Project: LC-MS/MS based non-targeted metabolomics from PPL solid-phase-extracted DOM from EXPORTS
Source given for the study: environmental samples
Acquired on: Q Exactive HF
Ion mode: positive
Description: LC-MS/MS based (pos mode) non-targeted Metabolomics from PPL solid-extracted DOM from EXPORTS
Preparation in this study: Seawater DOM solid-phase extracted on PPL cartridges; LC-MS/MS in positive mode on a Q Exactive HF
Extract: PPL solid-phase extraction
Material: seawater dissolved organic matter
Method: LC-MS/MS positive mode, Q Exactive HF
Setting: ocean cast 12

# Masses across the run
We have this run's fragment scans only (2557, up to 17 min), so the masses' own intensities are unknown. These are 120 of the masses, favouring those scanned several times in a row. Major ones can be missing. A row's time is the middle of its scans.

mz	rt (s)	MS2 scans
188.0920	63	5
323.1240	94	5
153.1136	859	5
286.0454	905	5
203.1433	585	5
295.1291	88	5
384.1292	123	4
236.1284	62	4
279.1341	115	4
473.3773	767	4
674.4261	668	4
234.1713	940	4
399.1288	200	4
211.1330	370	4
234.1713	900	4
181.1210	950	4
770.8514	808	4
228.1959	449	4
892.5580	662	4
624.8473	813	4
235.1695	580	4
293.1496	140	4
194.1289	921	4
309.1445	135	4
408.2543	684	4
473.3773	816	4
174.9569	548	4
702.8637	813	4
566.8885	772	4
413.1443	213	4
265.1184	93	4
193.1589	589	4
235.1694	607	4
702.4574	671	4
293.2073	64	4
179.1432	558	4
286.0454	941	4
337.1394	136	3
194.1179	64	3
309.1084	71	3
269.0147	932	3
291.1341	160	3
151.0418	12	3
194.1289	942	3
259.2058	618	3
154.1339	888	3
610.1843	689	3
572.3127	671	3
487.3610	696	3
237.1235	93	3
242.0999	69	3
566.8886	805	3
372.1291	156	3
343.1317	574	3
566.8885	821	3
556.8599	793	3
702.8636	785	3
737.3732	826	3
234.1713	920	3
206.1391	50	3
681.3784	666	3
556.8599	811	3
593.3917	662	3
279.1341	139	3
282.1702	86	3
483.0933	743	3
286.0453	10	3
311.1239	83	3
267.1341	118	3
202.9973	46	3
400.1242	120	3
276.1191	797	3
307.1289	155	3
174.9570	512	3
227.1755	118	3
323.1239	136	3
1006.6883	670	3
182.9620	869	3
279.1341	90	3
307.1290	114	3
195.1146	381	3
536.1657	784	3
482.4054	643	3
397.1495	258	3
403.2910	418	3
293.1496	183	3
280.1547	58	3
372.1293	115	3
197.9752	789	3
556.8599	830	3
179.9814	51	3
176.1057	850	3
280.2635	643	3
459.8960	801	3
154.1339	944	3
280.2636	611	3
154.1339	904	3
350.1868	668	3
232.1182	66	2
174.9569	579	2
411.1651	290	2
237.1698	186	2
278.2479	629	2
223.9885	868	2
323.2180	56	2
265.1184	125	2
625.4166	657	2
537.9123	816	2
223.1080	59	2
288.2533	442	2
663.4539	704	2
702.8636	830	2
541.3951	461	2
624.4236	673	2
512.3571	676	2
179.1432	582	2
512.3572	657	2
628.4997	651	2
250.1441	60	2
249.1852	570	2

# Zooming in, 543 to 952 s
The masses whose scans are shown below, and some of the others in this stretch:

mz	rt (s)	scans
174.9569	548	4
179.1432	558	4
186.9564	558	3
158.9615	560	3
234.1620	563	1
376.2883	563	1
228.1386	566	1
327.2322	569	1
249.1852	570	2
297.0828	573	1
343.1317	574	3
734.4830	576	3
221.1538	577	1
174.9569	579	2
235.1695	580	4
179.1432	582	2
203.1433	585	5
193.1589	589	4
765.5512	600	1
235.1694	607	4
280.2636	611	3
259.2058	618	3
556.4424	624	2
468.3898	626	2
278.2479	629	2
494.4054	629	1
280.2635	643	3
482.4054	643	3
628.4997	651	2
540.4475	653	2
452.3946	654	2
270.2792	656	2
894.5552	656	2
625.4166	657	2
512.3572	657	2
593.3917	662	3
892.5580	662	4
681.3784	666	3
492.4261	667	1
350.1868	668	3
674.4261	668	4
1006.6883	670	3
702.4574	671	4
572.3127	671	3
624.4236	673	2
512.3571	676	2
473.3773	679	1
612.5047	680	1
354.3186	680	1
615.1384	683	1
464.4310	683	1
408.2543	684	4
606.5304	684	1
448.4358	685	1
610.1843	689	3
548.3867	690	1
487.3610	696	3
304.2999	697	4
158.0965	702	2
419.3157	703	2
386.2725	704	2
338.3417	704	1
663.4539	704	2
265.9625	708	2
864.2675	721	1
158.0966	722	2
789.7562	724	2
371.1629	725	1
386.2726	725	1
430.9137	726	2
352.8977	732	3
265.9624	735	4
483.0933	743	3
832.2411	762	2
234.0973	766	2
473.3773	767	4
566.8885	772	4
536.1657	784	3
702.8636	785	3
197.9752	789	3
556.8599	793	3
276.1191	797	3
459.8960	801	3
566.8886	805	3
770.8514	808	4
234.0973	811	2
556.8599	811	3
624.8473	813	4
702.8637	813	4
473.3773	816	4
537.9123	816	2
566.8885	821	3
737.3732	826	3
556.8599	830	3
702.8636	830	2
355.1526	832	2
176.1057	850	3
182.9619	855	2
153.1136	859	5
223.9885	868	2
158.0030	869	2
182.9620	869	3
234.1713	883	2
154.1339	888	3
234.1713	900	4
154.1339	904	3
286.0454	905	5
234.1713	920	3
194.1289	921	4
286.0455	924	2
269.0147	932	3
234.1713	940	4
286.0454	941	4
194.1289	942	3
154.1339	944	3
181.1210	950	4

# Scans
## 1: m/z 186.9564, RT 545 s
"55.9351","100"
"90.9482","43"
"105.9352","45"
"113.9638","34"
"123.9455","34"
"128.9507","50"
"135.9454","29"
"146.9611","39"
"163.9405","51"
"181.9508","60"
Likely inorganic or metal-containing ion. Confidence 0.80.

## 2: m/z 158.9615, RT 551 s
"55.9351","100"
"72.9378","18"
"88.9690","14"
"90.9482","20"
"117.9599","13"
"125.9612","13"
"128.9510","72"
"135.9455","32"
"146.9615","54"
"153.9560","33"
Likely salt cluster ion. Confidence 0.80.

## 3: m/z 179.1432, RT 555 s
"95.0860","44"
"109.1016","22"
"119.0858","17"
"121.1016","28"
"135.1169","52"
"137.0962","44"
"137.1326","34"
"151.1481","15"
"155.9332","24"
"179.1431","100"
Likely formula C12H18O ([M+H]+, ion C12H19O+). Confidence 0.74.
Annotated peaks:
  179.1431 C12H19O+ precursor
  151.1481 C11H19+ (CO lost)
  137.1326 C10H17+ (C2H2O lost)
  137.0962 C9H13O+ (C3H6 lost)
  135.1169 C10H15+ (C2H4O lost)
  121.1016 C9H13+ (C3H6O lost)
  119.0858 C9H11+ (C3H8O lost)
  109.1016 C8H13+ (C4H6O lost)
  95.0860 C7H11+ (C5H8O lost)

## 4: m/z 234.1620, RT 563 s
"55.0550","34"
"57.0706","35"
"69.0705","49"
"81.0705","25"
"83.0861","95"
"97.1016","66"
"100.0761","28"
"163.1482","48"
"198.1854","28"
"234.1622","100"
Ion formula probably C12H25ClNO+. Confidence 0.54.
Chance of each structure for C12H24ClNO [M+H]+:
  12-chlorododecanamide, NC(=O)CCCCCCCCCCCCl (0.37)
  other (0.63)
Annotated peaks:
  234.1622 C12H25ClNO+ precursor
  198.1854 C12H24NO+ (HCl lost)
  100.0761 C5H10NO+ (C7H15Cl lost)
  97.1016 C7H13+ (C5H12ClNO lost)
  83.0861 C6H11+ (C6H14ClNO lost)
  81.0705 C6H9+
  69.0705 C5H9+ (C7H16ClNO lost)
  57.0706 C4H9+ (C8H16ClNO lost)
  55.0550 C4H7+ (C8H18ClNO lost)

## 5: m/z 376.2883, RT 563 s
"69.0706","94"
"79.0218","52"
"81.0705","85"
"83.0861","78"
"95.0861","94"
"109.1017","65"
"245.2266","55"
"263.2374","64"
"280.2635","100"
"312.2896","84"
By mass alone: 109.1017 C8H13+, 95.0861 C7H11+, 83.0861 C6H11+, 81.0705 C6H9+, 69.0706 C5H9+. No formula scored well. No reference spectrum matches.

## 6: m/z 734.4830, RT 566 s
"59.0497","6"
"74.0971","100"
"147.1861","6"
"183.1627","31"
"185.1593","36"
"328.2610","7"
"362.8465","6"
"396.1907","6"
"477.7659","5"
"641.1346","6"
By mass alone: 74.0971 C4H12N+, 59.0497 C3H7O+. No formula scored well. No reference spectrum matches.

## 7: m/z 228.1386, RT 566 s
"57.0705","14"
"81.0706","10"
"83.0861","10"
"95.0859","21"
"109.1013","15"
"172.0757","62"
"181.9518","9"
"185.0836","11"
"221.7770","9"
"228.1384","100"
Likely formula C15H17NO ([M+H]+, ion C15H18NO+). Confidence 0.72.
Chance of each structure for C15H17NO [M+H]+:
  2-(4-tert-butylphenyl)pyridin-3-ol, CC(C)(C)c1ccc(-c2ncccc2O)cc1 (0.14)
  other (0.86)
Annotated peaks:
  228.1384 C15H18NO+ precursor
  185.0836 C12H11NO+•
  172.0757 C11H10NO+ (C4H8 lost)
  109.1013 C8H13+ (C7H5NO lost)
  95.0859 C7H11+ (C8H7NO lost)
  83.0861 C6H11+ (C9H7NO lost)
  81.0706 C6H9+ (C9H9NO lost)
  57.0705 C4H9+ (C11H9NO lost)

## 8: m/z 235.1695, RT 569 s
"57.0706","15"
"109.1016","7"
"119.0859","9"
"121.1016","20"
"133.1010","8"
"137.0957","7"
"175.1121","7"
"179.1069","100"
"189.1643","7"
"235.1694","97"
Likely formula C15H22O2 ([M+H]+, ion C15H23O2+). Confidence 0.72.
Annotated peaks:
  235.1694 C15H23O2+ precursor
  189.1643 C14H21+ (CH2O2 lost)
  179.1069 C11H15O2+ (C4H8 lost)
  175.1121 C12H15O+ (C3H8O lost)
  137.0957 C9H13O+ (C6H10O lost)
  133.1010 C10H13+ (C5H10O2 lost)
  121.1016 C9H13+ (C6H10O2 lost)
  119.0859 C9H11+ (C6H12O2 lost)
  109.1016 C8H13+ (C7H10O2 lost)
  57.0706 C4H9+ (C11H14O2 lost)

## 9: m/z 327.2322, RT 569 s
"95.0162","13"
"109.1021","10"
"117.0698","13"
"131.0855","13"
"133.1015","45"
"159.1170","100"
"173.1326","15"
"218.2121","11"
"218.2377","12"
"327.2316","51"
Likely formula C22H30O2 ([M+H]+, ion C22H31O2+). Confidence 0.73.
Chance of each structure for C22H30O2 [M+H]+:
  CC(C)c1ccc2c(c1)CCC1C(C)(C=CC(=O)O)CCCC21C (0.32)
  C=Cc1cc2c(cc1C(C)C)CCC1C(C)(C(=O)O)CCCC21C (0.17)
  other (0.51)
Annotated peaks:
  327.2316 C22H31O2+ precursor
  173.1326 C13H17+ (C9H14O2 lost)
  159.1170 C12H15+ (C10H16O2 lost)
  133.1015 C10H13+ (C12H18O2 lost)
  131.0855 C10H11+ (C12H20O2 lost)
  117.0698 C9H9+
  109.1021 C8H13+

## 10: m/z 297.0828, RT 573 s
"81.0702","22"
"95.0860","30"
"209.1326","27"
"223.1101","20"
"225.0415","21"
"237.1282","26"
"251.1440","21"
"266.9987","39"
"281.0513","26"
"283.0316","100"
By mass alone: 95.0860 C7H11+, 81.0702 C6H9+. No formula scored well. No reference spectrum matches.

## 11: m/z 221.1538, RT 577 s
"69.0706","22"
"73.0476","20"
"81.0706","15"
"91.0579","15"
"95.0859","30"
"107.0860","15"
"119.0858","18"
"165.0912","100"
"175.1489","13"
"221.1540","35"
Likely formula C14H20O2 ([M+H]+, ion C14H21O2+). Confidence 0.77.
Annotated peaks:
  221.1540 C14H21O2+ precursor
  175.1489 C13H19+ (CH2O2 lost)
  165.0912 C10H13O2+ (C4H8 lost)
  119.0858 C9H11+ (C5H10O2 lost)
  107.0860 C8H11+ (C6H10O2 lost)
  95.0859 C7H11+ (C7H10O2 lost)
  81.0706 C6H9+ (C8H12O2 lost)
  69.0706 C5H9+ (C9H12O2 lost)

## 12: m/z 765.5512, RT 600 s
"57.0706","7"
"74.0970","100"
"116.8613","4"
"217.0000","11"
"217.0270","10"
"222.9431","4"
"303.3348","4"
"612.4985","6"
Ion formula probably C44H77O10+. Another ion of the same compound would help confirm this. Some main peaks are unassigned, so the spectrum may be mixed.

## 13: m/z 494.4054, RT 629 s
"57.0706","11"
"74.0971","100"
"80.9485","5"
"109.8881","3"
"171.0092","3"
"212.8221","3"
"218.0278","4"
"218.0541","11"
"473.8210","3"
Ion formula probably C26H56NO7+. Another ion of the same compound would help confirm this. Confidence 0.79.
Annotated peaks:
  74.0971 C4H12N+
  57.0706 C4H9+

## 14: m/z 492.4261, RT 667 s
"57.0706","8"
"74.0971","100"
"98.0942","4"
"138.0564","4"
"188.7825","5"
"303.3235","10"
Ion formula probably C27H58NO6+. Another ion of the same compound would help confirm this. Confidence 0.77.
Annotated peaks:
  138.0564 C7H8NO2+
  74.0971 C4H12N+
  57.0706 C4H9+

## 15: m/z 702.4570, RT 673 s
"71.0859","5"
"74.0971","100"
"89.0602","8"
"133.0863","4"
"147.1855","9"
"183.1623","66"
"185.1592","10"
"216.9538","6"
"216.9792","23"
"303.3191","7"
By mass alone: 89.0602 C4H9O2+, 74.0971 C4H12N+. No formula scored well. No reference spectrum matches.

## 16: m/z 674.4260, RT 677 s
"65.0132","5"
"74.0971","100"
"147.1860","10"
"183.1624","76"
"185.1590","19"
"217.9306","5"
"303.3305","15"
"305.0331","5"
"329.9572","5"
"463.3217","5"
By mass alone: 74.0971 C4H12N+. Tentative formulas, best first: C38H60NO9+ 0.31. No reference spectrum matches.

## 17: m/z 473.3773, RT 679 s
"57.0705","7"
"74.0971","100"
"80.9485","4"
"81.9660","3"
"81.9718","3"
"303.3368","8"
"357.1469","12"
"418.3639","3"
By mass alone: 74.0971 C4H12N+, 57.0705 C4H9+. Tentative formulas, best first: C26H53N2O3S+ 0.23. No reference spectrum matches.

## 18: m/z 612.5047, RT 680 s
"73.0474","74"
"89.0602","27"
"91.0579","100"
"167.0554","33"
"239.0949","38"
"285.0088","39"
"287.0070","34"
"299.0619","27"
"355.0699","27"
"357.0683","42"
Composition C32H70NO9+; not identified further. This scan alone may not settle the call.

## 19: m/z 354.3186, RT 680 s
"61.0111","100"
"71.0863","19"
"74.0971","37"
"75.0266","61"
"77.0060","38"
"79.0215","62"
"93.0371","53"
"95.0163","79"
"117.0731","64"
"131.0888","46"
By mass alone: 74.0971 C4H12N+. No formula scored well. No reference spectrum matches.

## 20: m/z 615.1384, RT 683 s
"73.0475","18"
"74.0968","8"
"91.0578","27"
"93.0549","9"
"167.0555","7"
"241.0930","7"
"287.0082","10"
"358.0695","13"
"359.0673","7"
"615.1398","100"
By mass alone: 93.0549 C3H9O3+, 74.0968 C4H12N+. No formula scored well. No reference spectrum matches.

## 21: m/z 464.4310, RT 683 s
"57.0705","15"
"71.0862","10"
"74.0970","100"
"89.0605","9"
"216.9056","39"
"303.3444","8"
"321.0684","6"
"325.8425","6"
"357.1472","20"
By mass alone: 74.0970 C4H12N+, 71.0862 C5H11+, 57.0705 C4H9+. No formula scored well. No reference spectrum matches.

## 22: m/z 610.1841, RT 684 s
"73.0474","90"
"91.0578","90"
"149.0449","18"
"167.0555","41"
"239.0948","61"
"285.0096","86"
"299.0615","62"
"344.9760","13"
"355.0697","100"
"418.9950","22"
Likely siloxane background ion. Confidence 0.95.

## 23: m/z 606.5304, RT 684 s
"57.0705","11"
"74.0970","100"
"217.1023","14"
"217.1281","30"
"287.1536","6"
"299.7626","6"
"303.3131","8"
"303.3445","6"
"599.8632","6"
By mass alone: 74.0970 C4H12N+, 57.0705 C4H9+. Tentative formulas, best first: C34H72NO7+ 0.69. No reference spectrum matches.

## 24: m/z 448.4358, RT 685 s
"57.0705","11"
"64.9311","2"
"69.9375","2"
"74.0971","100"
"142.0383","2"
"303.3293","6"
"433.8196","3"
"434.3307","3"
By mass alone: 74.0971 C4H12N+, 57.0705 C4H9+. No formula scored well. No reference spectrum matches.

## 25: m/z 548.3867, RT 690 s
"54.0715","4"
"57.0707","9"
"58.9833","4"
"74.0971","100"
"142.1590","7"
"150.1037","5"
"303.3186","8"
By mass alone: 74.0971 C4H12N+. Tentative formulas, best first: C32H55NO4P+ 0.18. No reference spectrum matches.

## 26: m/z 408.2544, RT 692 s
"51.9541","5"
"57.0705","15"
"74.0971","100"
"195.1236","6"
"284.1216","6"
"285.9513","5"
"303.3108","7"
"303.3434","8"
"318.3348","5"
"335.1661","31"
By mass alone: 74.0971 C4H12N+, 57.0705 C4H9+. Tentative formulas, best first: C26H34NO3+ 0.28. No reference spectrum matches.

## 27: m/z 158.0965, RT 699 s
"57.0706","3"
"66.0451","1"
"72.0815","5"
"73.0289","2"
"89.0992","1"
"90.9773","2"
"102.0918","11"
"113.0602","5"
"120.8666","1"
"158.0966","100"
Ion formula probably C11H12N+. Possibly formed in the source.

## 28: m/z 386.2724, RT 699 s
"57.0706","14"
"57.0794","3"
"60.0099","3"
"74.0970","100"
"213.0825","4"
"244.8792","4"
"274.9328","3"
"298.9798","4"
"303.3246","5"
By mass alone: 74.0970 C4H12N+. Tentative formulas, best first: C21H40NO3S+ 0.45. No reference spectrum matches.

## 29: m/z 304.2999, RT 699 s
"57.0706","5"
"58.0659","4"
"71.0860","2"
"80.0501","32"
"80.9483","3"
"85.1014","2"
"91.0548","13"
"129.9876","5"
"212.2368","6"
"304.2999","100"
Likely Benzododecinium, CCCCCCCCCCCC[N+](C)(C)Cc1ccccc1 or a close isomer (C21H38N, [M]+). Confidence 0.71.
Annotated peaks:
  304.2999 C21H38N+ precursor
  91.0548 C7H7+
  85.1014 C6H13+
  80.0501 C5H6N+
  71.0860 C5H11+
  58.0659 C3H8N+
  57.0706 C4H9+

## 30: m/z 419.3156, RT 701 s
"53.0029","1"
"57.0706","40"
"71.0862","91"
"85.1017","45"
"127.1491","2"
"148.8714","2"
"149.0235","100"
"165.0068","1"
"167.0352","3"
Likely formula C26H42O4 ([M+H]+, ion C26H43O4+). Confidence 0.99. Likely class: Benzene and substituted derivatives.
Annotated peaks:
  149.0235 C8H5O3+
  85.1017 C6H13+
  71.0862 C5H11+
  57.0706 C4H9+

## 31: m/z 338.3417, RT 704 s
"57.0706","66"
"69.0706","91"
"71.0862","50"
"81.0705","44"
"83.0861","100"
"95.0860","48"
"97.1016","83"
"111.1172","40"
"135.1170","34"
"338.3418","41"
Likely formula C22H43NO ([M+H]+, ion C22H44NO+). Confidence 0.94.
Annotated peaks:
  338.3418 C22H44NO+ precursor
  135.1170 C10H15+
  111.1172 C8H15+
  97.1016 C7H13+
  95.0860 C7H11+
  83.0861 C6H11+
  81.0705 C6H9+
  71.0862 C5H11+
  69.0706 C5H9+
  57.0706 C4H9+

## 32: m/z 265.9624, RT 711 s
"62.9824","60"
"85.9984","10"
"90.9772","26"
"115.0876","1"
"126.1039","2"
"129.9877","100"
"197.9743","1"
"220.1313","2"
Likely inorganic or metal-containing ion. Confidence 0.80.

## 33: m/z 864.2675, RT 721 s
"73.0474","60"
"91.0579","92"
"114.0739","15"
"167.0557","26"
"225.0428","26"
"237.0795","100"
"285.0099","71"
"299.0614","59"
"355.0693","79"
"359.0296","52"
Likely siloxane background ion. Confidence 0.95.

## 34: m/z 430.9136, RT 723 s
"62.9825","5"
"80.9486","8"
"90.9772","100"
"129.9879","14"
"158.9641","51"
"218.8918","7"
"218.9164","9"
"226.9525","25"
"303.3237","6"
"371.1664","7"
Likely salt cluster ion. Confidence 0.84.

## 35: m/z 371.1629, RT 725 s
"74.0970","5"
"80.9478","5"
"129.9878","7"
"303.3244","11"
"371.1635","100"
Likely siloxane background ion. This scan alone may not settle the call. Confidence 0.93.

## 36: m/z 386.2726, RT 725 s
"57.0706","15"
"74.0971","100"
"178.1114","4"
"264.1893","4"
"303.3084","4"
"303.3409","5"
Tentative formulas, best first: C21H40NO3S+ 0.56. If right, neutral C21H39NO3S, [M+H]+. Under C21H40NO3S+: peaks explained: 74.0971 C4H12N+, 57.0706 C4H9+. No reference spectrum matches.

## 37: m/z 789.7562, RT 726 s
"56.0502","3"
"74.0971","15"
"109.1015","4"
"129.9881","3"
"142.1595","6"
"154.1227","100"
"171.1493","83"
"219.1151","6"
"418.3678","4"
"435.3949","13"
By mass alone: 171.1493 C9H19N2O+, 154.1227 C9H16NO+, 142.1595 C9H20N+, 74.0971 C4H12N+. No formula scored well. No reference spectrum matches.

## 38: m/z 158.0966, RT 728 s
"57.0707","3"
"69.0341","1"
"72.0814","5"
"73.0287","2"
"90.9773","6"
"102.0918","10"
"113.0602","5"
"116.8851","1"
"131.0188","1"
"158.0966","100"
Ion formula probably C11H12N+. Possibly formed in the source.

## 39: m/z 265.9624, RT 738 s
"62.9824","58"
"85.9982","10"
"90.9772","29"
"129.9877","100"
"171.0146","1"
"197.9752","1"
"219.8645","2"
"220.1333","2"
Likely inorganic or metal-containing ion. Confidence 0.80.

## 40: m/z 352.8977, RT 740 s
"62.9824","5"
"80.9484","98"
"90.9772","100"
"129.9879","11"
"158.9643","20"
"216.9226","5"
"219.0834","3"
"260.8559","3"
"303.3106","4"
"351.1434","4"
Likely inorganic or metal-containing ion. Confidence 0.80.

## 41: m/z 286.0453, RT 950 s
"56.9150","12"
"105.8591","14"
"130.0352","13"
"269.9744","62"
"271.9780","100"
Likely inorganic or metal-containing ion. Confidence 0.65.

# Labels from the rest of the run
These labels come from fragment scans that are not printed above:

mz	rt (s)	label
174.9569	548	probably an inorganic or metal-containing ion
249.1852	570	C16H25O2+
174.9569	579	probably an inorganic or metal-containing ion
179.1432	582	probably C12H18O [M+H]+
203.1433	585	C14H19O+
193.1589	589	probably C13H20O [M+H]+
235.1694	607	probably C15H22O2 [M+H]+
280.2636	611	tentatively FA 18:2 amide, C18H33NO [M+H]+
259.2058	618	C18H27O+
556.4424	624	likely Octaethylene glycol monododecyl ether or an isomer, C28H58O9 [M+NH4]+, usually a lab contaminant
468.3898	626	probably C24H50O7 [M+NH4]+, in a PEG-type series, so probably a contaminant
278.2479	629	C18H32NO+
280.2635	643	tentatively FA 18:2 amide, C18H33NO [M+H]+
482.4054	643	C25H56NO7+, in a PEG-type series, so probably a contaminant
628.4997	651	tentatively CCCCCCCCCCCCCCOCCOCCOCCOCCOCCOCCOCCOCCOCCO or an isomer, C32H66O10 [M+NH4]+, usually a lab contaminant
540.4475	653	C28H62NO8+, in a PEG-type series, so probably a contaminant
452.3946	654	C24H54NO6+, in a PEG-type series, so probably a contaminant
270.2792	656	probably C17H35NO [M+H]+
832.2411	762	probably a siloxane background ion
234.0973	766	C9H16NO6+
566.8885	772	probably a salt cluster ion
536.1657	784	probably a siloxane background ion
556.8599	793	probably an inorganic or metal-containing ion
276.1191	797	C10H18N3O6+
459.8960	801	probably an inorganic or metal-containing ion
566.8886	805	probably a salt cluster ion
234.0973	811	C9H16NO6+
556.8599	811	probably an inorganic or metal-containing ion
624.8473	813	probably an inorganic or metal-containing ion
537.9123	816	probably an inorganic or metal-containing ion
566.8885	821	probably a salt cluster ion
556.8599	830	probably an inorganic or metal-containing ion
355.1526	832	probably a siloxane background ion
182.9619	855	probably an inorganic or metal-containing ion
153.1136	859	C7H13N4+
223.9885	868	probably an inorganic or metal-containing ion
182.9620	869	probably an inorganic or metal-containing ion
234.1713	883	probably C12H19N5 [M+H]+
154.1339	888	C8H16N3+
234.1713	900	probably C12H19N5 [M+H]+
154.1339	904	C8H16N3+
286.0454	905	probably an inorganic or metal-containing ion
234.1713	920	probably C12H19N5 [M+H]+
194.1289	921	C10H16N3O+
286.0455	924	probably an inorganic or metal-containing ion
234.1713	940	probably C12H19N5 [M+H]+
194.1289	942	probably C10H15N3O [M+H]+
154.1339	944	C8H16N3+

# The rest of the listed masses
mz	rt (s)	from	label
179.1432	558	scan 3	probably C12H18O [M+H]+
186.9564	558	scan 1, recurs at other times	probably an inorganic or metal-containing ion (perhaps background, or a peak's tail)
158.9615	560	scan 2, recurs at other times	probably a salt cluster ion (perhaps background, or a peak's tail)
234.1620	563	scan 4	tentatively C12H25ClNO+
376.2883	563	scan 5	not assigned
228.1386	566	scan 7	probably C15H17NO [M+H]+
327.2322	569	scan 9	probably C22H30O2 [M+H]+
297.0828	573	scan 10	not assigned
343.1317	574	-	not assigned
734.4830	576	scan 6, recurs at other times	not assigned (perhaps background, or a peak's tail)
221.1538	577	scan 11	probably C14H20O2 [M+H]+
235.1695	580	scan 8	probably C15H22O2 [M+H]+
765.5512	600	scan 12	tentatively C44H77O10+ (the spectrum may be mixed)
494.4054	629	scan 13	tentatively C26H56NO7+
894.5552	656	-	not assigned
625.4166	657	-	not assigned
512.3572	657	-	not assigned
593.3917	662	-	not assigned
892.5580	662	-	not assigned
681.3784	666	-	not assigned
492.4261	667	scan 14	tentatively C27H58NO6+
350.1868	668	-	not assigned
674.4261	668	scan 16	not assigned
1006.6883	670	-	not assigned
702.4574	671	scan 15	not assigned
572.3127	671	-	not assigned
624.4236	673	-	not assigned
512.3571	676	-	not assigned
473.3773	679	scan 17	not assigned
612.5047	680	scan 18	probably C32H70NO9+
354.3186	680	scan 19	not assigned
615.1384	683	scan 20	not assigned
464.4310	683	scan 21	not assigned
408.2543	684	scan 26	not assigned
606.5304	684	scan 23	not assigned
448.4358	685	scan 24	not assigned
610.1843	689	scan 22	probably a siloxane background ion
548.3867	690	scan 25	not assigned
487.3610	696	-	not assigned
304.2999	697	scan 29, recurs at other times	likely Benzododecinium or an isomer, C21H38N [M]+, usually a lab contaminant (perhaps background, or a peak's tail)
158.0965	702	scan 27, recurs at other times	tentatively C11H12N+ (perhaps background, or a peak's tail)
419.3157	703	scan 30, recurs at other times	probably C26H42O4 [M+H]+ (perhaps background, or a peak's tail)
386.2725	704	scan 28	not assigned
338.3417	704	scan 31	probably C22H43NO [M+H]+
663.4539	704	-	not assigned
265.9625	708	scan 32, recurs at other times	probably an inorganic or metal-containing ion (perhaps background, or a peak's tail)
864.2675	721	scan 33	probably a siloxane background ion
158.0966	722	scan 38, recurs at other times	tentatively C11H12N+ (perhaps background, or a peak's tail)
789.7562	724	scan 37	not assigned
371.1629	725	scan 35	probably a siloxane background ion
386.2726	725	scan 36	not assigned
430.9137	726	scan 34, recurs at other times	probably a salt cluster ion (perhaps background, or a peak's tail)
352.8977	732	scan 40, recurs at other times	probably an inorganic or metal-containing ion (perhaps background, or a peak's tail)
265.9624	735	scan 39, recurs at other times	probably an inorganic or metal-containing ion (perhaps background, or a peak's tail)
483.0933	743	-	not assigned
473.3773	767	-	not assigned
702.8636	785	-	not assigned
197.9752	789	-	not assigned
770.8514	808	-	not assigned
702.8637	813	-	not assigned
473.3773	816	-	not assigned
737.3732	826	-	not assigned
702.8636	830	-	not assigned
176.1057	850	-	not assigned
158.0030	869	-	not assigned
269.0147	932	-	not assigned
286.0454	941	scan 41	probably an inorganic or metal-containing ion
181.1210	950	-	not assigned